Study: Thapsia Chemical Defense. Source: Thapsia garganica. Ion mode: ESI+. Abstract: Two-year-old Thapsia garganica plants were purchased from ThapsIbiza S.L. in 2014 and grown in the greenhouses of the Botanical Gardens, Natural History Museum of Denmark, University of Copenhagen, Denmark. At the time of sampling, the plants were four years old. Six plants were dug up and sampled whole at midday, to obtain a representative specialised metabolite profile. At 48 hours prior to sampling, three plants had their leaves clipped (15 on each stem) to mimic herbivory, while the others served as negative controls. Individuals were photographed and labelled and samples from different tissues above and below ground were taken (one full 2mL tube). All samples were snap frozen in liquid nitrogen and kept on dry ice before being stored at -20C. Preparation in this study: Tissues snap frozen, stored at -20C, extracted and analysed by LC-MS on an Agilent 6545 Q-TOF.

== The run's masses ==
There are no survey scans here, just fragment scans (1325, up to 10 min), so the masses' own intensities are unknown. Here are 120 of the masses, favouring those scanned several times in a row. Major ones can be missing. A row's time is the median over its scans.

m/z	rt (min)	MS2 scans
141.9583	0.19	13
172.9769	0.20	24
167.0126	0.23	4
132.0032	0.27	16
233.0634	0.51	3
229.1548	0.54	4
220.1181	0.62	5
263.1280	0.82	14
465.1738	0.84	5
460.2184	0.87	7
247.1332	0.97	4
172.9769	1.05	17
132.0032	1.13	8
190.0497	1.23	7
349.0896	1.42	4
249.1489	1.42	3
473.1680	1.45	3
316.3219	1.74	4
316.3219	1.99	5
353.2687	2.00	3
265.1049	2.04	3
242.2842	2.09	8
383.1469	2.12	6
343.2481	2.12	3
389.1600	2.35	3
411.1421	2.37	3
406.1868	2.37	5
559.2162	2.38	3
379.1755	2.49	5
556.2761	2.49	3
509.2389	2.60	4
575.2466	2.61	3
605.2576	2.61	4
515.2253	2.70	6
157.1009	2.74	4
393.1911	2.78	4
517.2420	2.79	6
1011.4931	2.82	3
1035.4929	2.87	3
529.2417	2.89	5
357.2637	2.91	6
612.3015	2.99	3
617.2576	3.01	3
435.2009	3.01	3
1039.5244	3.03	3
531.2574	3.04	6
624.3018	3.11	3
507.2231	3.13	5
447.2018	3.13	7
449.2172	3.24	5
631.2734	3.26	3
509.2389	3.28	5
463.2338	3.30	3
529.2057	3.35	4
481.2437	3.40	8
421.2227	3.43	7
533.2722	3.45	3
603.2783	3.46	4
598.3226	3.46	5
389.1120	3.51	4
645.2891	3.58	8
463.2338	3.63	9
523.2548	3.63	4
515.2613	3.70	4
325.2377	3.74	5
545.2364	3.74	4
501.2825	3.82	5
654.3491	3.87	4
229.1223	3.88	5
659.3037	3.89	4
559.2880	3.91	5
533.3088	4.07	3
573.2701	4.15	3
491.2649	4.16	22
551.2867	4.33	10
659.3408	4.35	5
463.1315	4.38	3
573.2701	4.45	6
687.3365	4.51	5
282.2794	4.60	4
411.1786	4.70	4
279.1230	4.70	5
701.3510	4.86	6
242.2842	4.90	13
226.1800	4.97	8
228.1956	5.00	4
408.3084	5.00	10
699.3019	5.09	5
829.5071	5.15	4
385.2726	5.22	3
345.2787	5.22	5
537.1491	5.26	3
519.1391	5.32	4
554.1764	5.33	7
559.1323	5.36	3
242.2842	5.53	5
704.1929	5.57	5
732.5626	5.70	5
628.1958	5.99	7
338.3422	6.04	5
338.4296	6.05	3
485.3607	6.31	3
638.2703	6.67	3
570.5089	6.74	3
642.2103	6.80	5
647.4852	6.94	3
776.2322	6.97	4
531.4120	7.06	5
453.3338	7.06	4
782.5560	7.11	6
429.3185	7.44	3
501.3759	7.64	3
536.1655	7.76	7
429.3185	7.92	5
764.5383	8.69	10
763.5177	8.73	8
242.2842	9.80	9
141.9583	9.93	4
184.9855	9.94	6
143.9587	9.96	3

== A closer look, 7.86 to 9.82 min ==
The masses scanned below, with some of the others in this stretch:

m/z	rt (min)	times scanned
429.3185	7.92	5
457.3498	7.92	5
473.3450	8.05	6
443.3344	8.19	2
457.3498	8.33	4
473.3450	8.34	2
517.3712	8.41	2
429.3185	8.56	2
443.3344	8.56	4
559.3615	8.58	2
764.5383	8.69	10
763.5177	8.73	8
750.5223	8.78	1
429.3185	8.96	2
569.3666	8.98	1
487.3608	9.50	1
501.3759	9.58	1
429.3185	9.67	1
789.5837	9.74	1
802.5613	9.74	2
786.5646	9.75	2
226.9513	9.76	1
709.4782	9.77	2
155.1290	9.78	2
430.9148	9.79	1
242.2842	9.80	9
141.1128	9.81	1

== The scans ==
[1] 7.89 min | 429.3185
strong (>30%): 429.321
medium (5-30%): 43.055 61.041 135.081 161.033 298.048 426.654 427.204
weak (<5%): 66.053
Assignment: Tentative composition C22H46NaO6+. A better scan would help confirm this.

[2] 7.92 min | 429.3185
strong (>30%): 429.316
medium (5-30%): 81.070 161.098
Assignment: Tentative composition C22H46NaO6+. A better scan would help confirm this.

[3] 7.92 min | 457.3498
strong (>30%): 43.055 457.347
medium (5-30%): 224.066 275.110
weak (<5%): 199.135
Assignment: Tentative composition C24H50NaO6+. A better scan would help confirm this.
Candidates for C24H50O6 [M+Na]+, with the chance of each: CCCCCCCCCCCCCCOCCOCCOCCOCCOCCO, p=0.26 | something else, p=0.74
Peaks: 457.347 C24H50NaO6+ (precursor) | 43.055 C3H7+

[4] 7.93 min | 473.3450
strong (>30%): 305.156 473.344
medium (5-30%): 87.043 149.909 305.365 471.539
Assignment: Tentative composition C24H50NaO7+. A better scan would help confirm this.

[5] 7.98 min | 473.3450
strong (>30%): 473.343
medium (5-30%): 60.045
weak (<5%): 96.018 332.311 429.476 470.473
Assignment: Tentative composition C24H50NaO7+. A better scan would help confirm this.

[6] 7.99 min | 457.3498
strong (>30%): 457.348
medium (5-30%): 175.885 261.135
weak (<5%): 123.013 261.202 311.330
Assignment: Tentative composition C24H50NaO6+. A better scan would help confirm this.

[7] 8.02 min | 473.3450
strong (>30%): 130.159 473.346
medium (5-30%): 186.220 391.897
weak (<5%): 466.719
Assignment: Tentative composition C24H50NaO7+. A better scan would help confirm this.

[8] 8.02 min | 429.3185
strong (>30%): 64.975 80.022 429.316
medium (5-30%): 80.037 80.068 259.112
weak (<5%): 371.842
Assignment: Tentative composition C22H46NaO6+. A better scan would help confirm this. Some main peaks are unassigned, so the spectrum may be mixed.

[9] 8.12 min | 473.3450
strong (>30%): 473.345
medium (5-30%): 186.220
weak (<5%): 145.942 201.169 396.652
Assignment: Tentative composition C24H50NaO7+. A better scan would help confirm this.

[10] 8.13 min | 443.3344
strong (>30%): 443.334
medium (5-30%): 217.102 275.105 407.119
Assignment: Tentative composition C23H48NaO6+. A better scan would help confirm this.

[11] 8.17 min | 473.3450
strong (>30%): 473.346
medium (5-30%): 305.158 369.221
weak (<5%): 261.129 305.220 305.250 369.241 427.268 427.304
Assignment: [M+Na]+ of C24H50O7; probably Hexaethylene glycol monododecyl ether, CCCCCCCCCCCCOCCOCCOCCOCCOCCOCCO or a near isomer. Class: Organooxygen compounds.
Peaks: 473.346 C24H50NaO7+ (precursor) | 427.304 C22H44NaO6+ loss of C2H6O | 305.158 C12H26NaO7+ | 261.129 C10H22NaO6+

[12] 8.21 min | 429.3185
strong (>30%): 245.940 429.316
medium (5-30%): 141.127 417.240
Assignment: Tentative composition C22H46NaO6+. A better scan would help confirm this.

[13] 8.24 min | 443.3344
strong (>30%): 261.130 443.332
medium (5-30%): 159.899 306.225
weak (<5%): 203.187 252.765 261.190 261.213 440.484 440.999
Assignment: Tentative composition C23H48NaO6+. A better scan would help confirm this.
Candidates for C23H48O6 [M+Na]+, with the chance of each: 2-[2-[2-[2-(2-tridecoxyethoxy)ethoxy]ethoxy]ethoxy]ethanol, CCCCCCCCCCCCCOCCOCCOCCOCCOCCO, p=0.23 | CC(C)CCCCCCCCCCOCCOCCOCCOCCOCCO, p=0.04 | CCCCCCCCCC(CCC)OCCOCCOCCOCCOCCO, p=0.03 | something else, p=0.70
Peaks: 443.332 C23H48NaO6+ (precursor) | 261.130 C10H22NaO6+

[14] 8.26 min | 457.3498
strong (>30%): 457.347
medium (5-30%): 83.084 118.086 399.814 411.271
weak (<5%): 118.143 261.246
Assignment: Tentative composition C24H50NaO6+. A better scan would help confirm this.

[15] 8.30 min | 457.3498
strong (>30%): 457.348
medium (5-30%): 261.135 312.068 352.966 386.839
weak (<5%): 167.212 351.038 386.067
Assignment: Tentative composition C24H50NaO6+. A better scan would help confirm this.

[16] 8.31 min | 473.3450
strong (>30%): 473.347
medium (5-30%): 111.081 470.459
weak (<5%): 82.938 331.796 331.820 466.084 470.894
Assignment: Tentative composition C24H50NaO7+. A better scan would help confirm this.

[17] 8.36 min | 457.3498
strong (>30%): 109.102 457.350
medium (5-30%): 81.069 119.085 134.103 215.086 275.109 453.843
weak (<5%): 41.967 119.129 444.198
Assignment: Tentative composition C24H50NaO6+. A better scan would help confirm this.
Candidates for C24H50O6 [M+Na]+, with the chance of each: CCCCCCCCCCCCCCOCCOCCOCCOCCOCCO, p=0.14 | something else, p=0.86
Peaks: 457.350 C24H50NaO6+ (precursor) | 119.085 C9H11+ | 109.102 C8H13+ | 81.069 C6H9+

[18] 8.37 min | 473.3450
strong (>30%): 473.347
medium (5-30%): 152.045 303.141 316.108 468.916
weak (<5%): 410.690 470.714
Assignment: Tentative composition C24H50NaO7+. A better scan would help confirm this.

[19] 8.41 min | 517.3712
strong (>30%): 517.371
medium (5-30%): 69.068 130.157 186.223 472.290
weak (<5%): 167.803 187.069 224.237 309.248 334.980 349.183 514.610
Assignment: Tentative composition C26H54NaO8+. A better scan would help confirm this.

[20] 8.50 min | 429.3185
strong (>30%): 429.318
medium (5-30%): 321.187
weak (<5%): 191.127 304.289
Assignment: Tentative composition C22H46NaO6+. A better scan would help confirm this.

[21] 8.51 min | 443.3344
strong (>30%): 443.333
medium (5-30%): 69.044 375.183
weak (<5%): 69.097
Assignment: Tentative composition C23H48NaO6+. A better scan would help confirm this.

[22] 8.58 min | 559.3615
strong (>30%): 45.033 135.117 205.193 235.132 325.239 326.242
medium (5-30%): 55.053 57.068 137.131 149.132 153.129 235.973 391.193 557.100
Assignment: Tentative composition C33H51O7+.

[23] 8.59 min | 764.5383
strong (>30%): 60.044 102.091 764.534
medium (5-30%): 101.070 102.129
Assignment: Small ions: 101.070 C4H9N2O+, 60.044 C2H6NO+.

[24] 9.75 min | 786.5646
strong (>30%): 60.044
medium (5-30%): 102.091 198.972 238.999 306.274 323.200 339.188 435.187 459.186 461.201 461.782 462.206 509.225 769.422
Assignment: Tentatively the lipid PS 37:1 (C43H82NO10P, [M+H-H2O]+).
Peaks: 323.200 C22H27O2+ | 102.091 C5H12NO+ | 60.044 C2H6NO+

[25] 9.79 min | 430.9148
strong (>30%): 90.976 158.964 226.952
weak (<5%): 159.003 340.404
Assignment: Reads as salt cluster ion.

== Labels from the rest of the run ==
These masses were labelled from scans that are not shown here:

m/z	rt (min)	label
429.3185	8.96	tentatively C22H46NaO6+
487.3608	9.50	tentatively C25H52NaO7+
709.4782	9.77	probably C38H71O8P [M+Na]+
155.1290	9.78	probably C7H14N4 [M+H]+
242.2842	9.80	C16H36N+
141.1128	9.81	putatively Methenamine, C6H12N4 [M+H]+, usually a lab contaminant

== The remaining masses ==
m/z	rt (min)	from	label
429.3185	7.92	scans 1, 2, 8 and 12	tentatively C22H46NaO6+
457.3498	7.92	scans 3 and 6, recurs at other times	tentatively C24H50NaO6+ (perhaps background, or a peak's tail)
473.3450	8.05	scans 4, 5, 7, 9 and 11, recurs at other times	likely Hexaethylene glycol monododecyl ether or an isomer, C24H50O7 [M+Na]+, usually a lab contaminant (perhaps background, or a peak's tail)
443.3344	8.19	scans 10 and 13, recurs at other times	tentatively C23H48NaO6+ (perhaps background, or a peak's tail)
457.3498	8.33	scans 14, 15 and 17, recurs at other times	tentatively C24H50NaO6+ (perhaps background, or a peak's tail)
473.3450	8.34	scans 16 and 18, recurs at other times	tentatively C24H50NaO7+ (perhaps background, or a peak's tail)
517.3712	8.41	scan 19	tentatively C26H54NaO8+
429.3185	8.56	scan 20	tentatively C22H46NaO6+
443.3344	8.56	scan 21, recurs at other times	tentatively C23H48NaO6+ (perhaps background, or a peak's tail)
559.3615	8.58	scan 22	tentatively C33H51O7+
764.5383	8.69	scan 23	unlabelled
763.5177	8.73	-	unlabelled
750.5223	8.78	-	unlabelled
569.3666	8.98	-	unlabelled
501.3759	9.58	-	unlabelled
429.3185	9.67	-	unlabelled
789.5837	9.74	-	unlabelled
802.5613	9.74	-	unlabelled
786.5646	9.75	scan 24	tentatively PS 37:1, C43H82NO10P [M+H-H2O]+
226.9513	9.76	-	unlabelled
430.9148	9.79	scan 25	probably a salt cluster ion